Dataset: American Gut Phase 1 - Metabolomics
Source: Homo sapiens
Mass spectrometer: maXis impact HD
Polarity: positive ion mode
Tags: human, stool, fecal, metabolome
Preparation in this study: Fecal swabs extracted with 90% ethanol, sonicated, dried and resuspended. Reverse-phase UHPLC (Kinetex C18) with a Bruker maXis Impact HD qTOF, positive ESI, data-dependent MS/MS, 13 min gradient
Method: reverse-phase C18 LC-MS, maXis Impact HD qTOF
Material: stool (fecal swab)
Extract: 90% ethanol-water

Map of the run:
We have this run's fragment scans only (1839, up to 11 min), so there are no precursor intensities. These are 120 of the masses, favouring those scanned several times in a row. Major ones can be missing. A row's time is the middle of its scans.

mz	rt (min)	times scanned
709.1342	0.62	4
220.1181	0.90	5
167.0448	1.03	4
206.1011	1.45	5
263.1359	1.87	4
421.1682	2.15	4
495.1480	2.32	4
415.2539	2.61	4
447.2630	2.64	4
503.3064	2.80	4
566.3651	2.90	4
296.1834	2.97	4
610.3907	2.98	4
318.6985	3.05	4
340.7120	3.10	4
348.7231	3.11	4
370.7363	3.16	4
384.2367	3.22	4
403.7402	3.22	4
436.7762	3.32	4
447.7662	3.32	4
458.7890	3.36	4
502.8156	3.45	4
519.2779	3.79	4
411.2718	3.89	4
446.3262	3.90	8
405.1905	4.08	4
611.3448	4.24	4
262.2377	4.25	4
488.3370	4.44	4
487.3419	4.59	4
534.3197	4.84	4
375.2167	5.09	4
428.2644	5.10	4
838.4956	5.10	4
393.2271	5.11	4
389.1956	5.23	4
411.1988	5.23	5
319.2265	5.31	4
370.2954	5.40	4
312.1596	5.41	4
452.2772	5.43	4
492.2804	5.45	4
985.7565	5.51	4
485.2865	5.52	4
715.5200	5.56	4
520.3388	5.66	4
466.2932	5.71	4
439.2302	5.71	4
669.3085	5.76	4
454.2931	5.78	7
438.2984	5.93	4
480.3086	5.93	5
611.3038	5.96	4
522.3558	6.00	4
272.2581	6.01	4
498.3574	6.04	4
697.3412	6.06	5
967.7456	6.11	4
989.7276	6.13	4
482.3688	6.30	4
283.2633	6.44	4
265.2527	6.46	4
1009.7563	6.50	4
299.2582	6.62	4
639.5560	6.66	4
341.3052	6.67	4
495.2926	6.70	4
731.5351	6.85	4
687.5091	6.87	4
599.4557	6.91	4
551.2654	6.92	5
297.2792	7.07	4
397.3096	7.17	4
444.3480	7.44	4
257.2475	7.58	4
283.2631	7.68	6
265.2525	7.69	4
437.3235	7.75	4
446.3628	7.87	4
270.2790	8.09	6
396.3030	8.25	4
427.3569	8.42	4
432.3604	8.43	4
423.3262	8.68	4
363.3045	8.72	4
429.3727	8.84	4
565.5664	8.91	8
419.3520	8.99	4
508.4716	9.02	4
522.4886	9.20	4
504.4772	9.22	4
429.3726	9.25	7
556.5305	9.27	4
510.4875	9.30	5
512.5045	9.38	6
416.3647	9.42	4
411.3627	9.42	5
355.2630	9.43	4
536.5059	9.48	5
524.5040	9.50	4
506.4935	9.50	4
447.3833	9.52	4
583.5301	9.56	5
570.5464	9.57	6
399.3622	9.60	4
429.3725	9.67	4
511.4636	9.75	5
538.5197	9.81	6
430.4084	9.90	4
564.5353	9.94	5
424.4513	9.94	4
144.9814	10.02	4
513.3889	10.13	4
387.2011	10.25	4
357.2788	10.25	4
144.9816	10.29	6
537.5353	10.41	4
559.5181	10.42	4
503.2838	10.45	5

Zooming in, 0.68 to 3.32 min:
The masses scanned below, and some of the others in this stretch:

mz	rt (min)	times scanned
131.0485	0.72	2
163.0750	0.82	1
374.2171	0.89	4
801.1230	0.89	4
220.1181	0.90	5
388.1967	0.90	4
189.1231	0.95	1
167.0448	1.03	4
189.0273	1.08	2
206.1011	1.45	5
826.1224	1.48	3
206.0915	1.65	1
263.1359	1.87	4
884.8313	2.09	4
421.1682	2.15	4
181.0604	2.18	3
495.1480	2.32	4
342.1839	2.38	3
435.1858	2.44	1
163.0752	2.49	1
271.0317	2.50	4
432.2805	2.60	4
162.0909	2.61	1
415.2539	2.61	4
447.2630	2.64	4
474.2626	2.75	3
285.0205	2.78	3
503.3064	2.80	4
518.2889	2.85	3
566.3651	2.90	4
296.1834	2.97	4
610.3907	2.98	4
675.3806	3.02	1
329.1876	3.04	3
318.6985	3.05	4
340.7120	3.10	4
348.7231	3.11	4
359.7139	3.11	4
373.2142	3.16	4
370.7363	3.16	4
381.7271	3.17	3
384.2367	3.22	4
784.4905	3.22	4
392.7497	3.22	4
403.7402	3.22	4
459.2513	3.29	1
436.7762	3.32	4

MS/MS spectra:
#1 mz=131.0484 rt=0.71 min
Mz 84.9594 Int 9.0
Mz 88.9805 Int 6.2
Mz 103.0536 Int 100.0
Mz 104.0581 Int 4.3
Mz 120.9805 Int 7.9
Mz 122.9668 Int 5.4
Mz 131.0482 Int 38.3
Best ion formula, uncertain: C9H7O+.
Peaks:
m/z 103.0536 C8H7+ (loss of CO)
m/z 131.0482 C9H7O+ precursor

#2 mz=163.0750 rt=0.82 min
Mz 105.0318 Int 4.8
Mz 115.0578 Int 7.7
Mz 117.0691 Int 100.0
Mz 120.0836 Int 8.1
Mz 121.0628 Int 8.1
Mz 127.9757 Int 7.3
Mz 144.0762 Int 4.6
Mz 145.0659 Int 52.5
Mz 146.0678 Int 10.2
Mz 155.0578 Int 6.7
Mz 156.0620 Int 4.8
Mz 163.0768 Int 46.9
Ion formula C10H11O2+; adduct and structure open. This scan alone may not settle the call.
Peaks:
m/z 117.0691 C9H9+ (loss of CH2O2)
m/z 163.0768 C10H11O2+ precursor

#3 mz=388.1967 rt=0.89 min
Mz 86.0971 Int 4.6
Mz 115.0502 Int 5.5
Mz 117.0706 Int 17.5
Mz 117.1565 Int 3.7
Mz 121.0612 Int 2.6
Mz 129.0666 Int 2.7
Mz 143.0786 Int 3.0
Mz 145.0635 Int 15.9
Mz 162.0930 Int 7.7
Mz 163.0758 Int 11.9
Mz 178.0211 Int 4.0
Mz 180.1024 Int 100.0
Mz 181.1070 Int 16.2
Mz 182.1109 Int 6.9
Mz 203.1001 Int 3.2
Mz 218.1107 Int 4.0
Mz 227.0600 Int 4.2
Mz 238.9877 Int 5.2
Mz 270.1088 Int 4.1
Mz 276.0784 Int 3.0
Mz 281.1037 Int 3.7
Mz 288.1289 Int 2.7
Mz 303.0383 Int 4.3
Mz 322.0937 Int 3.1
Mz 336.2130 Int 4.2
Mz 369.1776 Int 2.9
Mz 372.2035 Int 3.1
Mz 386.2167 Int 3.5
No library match. Formula: undetermined. By mass alone: 117.0706 C9H9+, 115.0502 C4H7N2O2+.

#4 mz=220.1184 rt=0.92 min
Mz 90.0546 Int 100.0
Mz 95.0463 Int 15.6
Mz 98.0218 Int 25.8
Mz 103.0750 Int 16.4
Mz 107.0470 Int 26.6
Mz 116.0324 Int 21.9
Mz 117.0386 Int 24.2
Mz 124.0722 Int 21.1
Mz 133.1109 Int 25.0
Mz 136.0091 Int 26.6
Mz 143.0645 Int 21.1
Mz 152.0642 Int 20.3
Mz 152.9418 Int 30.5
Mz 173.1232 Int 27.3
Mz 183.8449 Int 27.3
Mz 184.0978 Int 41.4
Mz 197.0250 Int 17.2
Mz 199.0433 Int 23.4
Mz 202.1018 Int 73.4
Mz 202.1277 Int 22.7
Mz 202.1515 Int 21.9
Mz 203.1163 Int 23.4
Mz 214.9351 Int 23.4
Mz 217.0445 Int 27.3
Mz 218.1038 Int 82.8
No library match. Formula: undetermined. Neutral losses: 2 H2O to 184.0978. By mass alone: 90.0546 C3H8NO2+.

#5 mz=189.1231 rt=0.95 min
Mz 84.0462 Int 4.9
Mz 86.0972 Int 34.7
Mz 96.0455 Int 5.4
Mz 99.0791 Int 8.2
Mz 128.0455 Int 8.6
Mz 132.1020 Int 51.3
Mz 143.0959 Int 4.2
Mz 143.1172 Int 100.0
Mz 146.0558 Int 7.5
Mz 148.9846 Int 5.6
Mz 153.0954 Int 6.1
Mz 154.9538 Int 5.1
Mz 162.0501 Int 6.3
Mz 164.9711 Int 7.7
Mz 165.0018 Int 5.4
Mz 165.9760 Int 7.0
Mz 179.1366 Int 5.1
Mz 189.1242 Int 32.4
Likely formula C8H16N2O3 ([M+H]+, ion C8H17N2O3+). Likely class: Carboxylic acids and derivatives. This scan alone may not settle the call.
Possible structures for C8H16N2O3 [M+H]+ (probability):
0.15 Gly-Ile, CCC(C)C(NC(=O)CN)C(=O)O
0.85 something else
Peaks:
m/z 86.0972 C5H12N+
m/z 132.1020 C6H14NO2+ (loss of C2H3NO)
m/z 143.1172 C7H15N2O+ (loss of CH2O2)
m/z 189.1242 C8H17N2O3+ precursor

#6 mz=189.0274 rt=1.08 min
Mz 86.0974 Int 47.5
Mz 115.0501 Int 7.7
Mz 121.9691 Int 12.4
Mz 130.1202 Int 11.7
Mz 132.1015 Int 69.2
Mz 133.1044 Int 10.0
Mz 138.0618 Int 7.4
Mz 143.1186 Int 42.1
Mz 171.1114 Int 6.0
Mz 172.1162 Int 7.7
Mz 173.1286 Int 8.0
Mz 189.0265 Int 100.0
Ion formula C7H6N2NaO3+; adduct and structure open. This ion alone may not settle the call. Some main peaks are unassigned, so the spectrum may be mixed.

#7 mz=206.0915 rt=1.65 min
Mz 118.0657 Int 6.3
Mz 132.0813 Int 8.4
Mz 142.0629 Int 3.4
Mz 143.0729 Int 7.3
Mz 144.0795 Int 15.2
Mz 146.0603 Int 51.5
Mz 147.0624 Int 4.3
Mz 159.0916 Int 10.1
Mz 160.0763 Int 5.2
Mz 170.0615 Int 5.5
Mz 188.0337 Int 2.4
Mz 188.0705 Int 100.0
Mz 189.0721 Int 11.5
Best ion formula, uncertain: C10H12N3O2+. This scan alone may not settle the call. Some main peaks are unassigned, so the spectrum may be mixed.

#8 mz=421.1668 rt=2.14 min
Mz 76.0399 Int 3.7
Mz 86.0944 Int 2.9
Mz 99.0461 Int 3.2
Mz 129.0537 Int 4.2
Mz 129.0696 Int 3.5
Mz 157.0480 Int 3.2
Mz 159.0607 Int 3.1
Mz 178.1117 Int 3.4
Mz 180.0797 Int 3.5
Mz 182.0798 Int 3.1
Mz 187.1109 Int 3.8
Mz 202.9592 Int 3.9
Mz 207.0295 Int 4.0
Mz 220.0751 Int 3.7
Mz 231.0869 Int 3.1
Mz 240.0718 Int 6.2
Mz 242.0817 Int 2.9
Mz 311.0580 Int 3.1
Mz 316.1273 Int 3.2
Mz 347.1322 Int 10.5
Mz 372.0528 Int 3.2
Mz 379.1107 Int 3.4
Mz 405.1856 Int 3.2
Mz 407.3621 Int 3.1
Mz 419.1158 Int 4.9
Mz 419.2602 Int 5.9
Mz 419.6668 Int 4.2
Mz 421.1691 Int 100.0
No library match. Formula: undetermined. By mass alone: 129.0696 C10H9+, 76.0399 C2H6NO2+.

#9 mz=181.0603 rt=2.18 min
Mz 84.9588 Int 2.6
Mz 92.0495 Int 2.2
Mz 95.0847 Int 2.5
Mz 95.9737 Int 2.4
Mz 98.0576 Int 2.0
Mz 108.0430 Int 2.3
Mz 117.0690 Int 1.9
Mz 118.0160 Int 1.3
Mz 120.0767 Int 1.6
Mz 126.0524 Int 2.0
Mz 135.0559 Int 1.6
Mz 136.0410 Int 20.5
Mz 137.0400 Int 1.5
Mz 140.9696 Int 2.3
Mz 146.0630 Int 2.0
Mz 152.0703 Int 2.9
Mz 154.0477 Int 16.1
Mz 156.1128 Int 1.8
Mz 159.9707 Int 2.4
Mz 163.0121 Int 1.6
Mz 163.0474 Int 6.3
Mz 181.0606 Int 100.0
Ion formula C8H9N2O3+; adduct and structure open. This scan alone may not settle the call.

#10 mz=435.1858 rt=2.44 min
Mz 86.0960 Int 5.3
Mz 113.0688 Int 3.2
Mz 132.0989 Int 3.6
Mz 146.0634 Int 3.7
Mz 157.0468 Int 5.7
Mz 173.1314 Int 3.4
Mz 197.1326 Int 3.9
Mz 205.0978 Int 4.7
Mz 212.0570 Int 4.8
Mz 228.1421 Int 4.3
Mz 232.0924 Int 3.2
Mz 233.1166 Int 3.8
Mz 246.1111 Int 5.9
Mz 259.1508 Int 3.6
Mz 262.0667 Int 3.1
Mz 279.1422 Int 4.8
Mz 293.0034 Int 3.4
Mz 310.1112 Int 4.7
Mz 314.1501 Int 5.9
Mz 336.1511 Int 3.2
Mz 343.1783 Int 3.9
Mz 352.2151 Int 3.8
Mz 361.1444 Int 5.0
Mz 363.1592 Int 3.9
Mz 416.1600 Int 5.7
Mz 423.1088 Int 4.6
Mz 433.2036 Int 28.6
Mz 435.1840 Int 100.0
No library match. Formula: undetermined. By mass alone: 86.0960 C5H12N+. Often a marker: 86.0960 (leucine or isoleucine immonium); isomers are possible.

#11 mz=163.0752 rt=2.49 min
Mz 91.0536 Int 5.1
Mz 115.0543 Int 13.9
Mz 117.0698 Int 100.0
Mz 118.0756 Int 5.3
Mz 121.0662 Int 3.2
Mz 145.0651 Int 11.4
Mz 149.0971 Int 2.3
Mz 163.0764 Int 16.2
Likely formula C10H10O2 ([M+H]+, ion C10H11O2+).
Peaks:
m/z 91.0536 C7H7+ (loss of C3H4O2)
m/z 115.0543 C9H7+ (loss of CH4O2)
m/z 117.0698 C9H9+ (loss of CH2O2)
m/z 145.0651 C10H9O+ (loss of H2O)
m/z 163.0764 C10H11O2+ precursor

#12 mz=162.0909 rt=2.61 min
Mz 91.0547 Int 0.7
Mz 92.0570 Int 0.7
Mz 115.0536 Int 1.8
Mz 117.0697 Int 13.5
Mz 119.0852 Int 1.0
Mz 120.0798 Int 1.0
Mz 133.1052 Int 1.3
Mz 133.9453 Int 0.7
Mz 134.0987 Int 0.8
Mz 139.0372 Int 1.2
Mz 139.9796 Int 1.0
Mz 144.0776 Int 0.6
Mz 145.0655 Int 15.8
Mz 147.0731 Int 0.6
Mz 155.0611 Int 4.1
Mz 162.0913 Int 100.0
Ion formula C10H12NO+; adduct and structure open.
Peaks:
m/z 91.0547 C7H7+ (loss of C3H5NO)
m/z 115.0536 C9H7+ (loss of CH5NO)
m/z 117.0697 C9H9+ (loss of CH3NO)
m/z 119.0852 C9H11+ (loss of HNCO)
m/z 120.0798 C8H10N+ (loss of C2H2O)
m/z 145.0655 C10H9O+ (loss of NH3)
m/z 162.0913 C10H12NO+ precursor

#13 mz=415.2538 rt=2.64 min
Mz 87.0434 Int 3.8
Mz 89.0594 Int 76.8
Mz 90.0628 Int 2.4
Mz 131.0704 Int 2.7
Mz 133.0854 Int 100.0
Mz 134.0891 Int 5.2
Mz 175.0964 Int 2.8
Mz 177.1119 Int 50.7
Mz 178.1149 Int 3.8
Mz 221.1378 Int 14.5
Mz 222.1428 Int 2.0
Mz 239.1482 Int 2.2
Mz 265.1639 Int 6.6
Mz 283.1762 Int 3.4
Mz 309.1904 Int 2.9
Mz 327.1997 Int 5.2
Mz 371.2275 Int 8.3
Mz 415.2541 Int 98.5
Neutral formula C18H38O10 ([M+H]+); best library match Nonaethylene glycol, SMILES OCCOCCOCCOCCOCCOCCOCCOCCOCCO. (Organic oxygen compounds > Organooxygen compounds).
Peaks:
m/z 87.0434 C4H7O2+
m/z 89.0594 C4H9O2+ from *CCOCCO
m/z 131.0704 C6H11O3+
m/z 133.0854 C6H13O3+ from *CCOCCOCCO
m/z 175.0964 C8H15O4+
m/z 177.1119 C8H17O4+ from *CCOCCOCCOCCO
m/z 221.1378 C10H21O5+ from *CCOCCOCCOCCOCCO
m/z 239.1482 C10H23O6+ from *OCCOCCOCCOCCOCCO
m/z 265.1639 C12H25O6+ from *CCOCCOCCOCCOCCOCCO
m/z 283.1762 C12H27O7+ from *OCCOCCOCCOCCOCCOCCO
m/z 309.1904 C14H29O7+ from *CCOCCOCCOCCOCCOCCOCCO
m/z 327.1997 C14H31O8+ from *OCCOCCOCCOCCOCCOCCOCCO
m/z 371.2275 C16H35O9+ (loss of C2H4O)
m/z 415.2541 C18H39O10+ precursor

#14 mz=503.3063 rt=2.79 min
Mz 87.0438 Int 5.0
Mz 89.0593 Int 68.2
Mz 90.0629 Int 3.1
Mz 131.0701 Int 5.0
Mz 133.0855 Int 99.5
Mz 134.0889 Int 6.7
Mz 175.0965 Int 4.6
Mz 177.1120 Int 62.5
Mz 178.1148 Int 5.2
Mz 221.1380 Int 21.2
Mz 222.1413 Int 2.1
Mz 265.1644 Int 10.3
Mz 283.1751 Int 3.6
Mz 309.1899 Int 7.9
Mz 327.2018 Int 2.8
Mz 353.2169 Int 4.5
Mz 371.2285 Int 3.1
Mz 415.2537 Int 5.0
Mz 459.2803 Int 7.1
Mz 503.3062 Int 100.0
Putatively undecaethylene glycol (C22H46O12, [M+H]+): OCCOCCOCCOCCOCCOCCOCCOCCOCCOCCOCCO. Belongs to Organic oxygen compounds > Organooxygen compounds.
Peaks:
m/z 87.0438 C4H7O2+
m/z 89.0593 C4H9O2+ from *CCOCCO
m/z 131.0701 C6H11O3+
m/z 133.0855 C6H13O3+ from *CCOCCOCCO
m/z 175.0965 C8H15O4+
m/z 177.1120 C8H17O4+ from *CCOCCOCCOCCO
m/z 221.1380 C10H21O5+ from *CCOCCOCCOCCOCCO
m/z 265.1644 C12H25O6+ from *CCOCCOCCOCCOCCOCCO
m/z 283.1751 C12H27O7+ from *OCCOCCOCCOCCOCCOCCO
m/z 327.2018 C14H31O8+ from *OCCOCCOCCOCCOCCOCCOCCO
m/z 459.2803 C20H43O11+ (loss of C2H4O)
m/z 503.3062 C22H47O12+ precursor

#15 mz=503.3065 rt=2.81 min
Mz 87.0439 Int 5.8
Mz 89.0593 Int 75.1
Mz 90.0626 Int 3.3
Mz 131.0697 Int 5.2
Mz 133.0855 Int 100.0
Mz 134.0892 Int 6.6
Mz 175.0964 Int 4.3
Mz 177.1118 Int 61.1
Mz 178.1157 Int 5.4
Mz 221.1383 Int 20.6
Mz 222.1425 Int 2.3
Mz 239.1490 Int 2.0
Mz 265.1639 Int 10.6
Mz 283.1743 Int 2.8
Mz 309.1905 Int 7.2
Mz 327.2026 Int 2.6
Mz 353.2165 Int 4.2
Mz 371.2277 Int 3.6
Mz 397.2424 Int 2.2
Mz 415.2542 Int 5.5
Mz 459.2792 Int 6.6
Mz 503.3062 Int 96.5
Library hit: undecaethylene glycol; C22H46O12; [M+H]+; OCCOCCOCCOCCOCCOCCOCCOCCOCCOCCOCCO. Compound class: Organic oxygen compounds > Organooxygen compounds.
Peaks:
m/z 87.0439 C4H7O2+
m/z 89.0593 C4H9O2+ from *CCOCCO
m/z 131.0697 C6H11O3+
m/z 133.0855 C6H13O3+ from *CCOCCOCCO
m/z 175.0964 C8H15O4+
m/z 177.1118 C8H17O4+ from *CCOCCOCCOCCO
m/z 221.1383 C10H21O5+ from *CCOCCOCCOCCOCCO
m/z 239.1490 C10H23O6+ from *OCCOCCOCCOCCOCCO
m/z 265.1639 C12H25O6+ from *CCOCCOCCOCCOCCOCCO
m/z 283.1743 C12H27O7+ from *OCCOCCOCCOCCOCCOCCO
m/z 327.2026 C14H31O8+ from *OCCOCCOCCOCCOCCOCCOCCO
m/z 503.3062 C22H47O12+ precursor

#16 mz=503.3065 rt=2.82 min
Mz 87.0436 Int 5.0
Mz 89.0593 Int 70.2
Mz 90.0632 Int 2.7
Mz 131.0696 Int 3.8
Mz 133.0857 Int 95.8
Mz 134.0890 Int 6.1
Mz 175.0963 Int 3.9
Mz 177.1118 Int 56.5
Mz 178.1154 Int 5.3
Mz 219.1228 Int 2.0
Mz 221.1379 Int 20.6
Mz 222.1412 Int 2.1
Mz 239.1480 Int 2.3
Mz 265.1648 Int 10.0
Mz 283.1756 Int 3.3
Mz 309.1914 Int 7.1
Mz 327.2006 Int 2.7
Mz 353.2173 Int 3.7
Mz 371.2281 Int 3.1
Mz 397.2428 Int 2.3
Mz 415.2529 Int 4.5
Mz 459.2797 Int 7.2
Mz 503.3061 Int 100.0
[M+H]+ of undecaethylene glycol (C22H46O12); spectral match. OCCOCCOCCOCCOCCOCCOCCOCCOCCOCCOCCO. Belongs to Organic oxygen compounds / Organooxygen compounds.
Peaks:
m/z 87.0436 C4H7O2+
m/z 89.0593 C4H9O2+ from *CCOCCO
m/z 131.0696 C6H11O3+
m/z 133.0857 C6H13O3+ from *CCOCCOCCO
m/z 175.0963 C8H15O4+
m/z 177.1118 C8H17O4+ from *CCOCCOCCOCCO
m/z 221.1379 C10H21O5+ from *CCOCCOCCOCCOCCO
m/z 239.1480 C10H23O6+ from *OCCOCCOCCOCCOCCO
m/z 265.1648 C12H25O6+ from *CCOCCOCCOCCOCCOCCO
m/z 283.1756 C12H27O7+ from *OCCOCCOCCOCCOCCOCCO
m/z 327.2006 C14H31O8+ from *OCCOCCOCCOCCOCCOCCOCCO
m/z 503.3061 C22H47O12+ precursor

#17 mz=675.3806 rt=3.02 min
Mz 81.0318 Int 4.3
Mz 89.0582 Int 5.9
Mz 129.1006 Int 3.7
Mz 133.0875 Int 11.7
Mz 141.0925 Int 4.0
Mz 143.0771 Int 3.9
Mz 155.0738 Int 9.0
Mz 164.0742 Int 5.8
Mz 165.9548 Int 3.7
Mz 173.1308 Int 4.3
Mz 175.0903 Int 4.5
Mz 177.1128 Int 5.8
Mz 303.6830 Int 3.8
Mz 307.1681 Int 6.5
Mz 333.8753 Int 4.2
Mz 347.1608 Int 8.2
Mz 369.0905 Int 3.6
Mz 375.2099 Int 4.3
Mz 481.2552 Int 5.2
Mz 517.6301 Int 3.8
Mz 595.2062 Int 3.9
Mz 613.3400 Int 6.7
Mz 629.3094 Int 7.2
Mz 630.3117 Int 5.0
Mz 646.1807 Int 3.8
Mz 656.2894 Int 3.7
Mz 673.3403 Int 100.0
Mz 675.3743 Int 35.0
Best ion formula, uncertain: C30H59O16+. This ion alone may not settle the call. Some main peaks are unassigned, so the spectrum may be mixed.

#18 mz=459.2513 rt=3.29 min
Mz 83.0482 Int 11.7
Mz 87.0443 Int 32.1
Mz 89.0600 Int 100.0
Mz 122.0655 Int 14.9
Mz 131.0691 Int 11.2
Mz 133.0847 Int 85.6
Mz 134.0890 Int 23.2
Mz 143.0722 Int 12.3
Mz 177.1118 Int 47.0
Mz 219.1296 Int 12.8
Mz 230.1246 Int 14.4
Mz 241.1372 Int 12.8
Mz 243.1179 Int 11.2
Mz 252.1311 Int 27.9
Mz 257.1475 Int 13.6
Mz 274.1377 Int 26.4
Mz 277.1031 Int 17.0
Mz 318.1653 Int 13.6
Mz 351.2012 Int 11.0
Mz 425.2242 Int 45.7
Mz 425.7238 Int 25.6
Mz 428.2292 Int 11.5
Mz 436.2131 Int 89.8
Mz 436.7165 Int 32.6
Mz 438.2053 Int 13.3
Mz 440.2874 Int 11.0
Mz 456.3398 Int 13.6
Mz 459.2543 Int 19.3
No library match. Formula: undetermined. By mass alone: 89.0600 C4H9O2+, 87.0443 C4H7O2+. Often a marker: 89.0600 (polyethylene glycol unit); isomers are possible.

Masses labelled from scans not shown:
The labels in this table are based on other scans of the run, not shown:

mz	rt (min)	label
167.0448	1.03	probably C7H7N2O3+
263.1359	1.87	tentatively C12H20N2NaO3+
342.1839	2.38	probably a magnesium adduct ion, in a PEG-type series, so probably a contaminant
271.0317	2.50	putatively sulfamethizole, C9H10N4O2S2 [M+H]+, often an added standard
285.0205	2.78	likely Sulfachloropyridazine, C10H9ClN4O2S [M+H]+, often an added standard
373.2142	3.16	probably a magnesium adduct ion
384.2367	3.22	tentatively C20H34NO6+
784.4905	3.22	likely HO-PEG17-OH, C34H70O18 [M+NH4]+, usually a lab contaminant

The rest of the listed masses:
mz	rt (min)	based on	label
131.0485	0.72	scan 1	tentatively C9H7O+
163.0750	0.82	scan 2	probably C10H11O2+
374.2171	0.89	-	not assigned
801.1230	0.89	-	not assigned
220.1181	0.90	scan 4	not assigned
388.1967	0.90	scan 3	not assigned
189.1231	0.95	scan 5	probably C8H16N2O3 [M+H]+
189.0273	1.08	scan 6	probably C7H6N2NaO3+ (the spectrum may be mixed)
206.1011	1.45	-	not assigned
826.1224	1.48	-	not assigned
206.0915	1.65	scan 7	tentatively C10H12N3O2+ (the spectrum may be mixed)
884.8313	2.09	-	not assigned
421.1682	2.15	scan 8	not assigned
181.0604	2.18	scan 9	probably C8H9N2O3+
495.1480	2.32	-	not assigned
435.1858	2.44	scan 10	not assigned
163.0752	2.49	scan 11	probably C10H10O2 [M+H]+
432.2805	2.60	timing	probably [M+NH4]+ of the molecule that gives 415.2539 (putatively Nonaethylene glycol), usually a lab contaminant
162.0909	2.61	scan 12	C10H12NO+
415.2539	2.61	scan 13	putatively Nonaethylene glycol, C18H38O10 [M+H]+, usually a lab contaminant
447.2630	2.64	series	likely an ethoxylated polymer, one of a series with steps of C2H4O
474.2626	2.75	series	likely an ethoxylated polymer, one of a series with steps of C2H4O
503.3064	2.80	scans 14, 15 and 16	putatively undecaethylene glycol, C22H46O12 [M+H]+, usually a lab contaminant
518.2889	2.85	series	likely an ethoxylated polymer, one of a series with steps of C2H4O
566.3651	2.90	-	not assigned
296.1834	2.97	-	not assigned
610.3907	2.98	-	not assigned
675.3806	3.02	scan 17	tentatively C30H59O16+ (the spectrum may be mixed)
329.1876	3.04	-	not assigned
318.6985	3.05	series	likely an ethoxylated polymer, one of a series with steps of C2H4O
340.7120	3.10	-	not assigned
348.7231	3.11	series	likely an ethoxylated polymer, one of a series with steps of C2H4O
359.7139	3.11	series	likely an ethoxylated polymer, one of a series with steps of C2H4O
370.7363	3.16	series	likely an ethoxylated polymer, one of a series with steps of C2H4O
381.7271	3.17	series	likely an ethoxylated polymer, one of a series with steps of C2H4O
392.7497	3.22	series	likely an ethoxylated polymer, one of a series with steps of C2H4O
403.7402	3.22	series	likely an ethoxylated polymer, one of a series with steps of C2H4O
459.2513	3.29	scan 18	not assigned
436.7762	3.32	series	likely an ethoxylated polymer, one of a series with steps of C2H4O

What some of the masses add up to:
- At 2.61 min, 2 masses probably come from one molecule, putatively Nonaethylene glycol (C18H38O10), usually a lab contaminant: 415.2539 [M+H]+ and 432.2805 [M+NH4]+.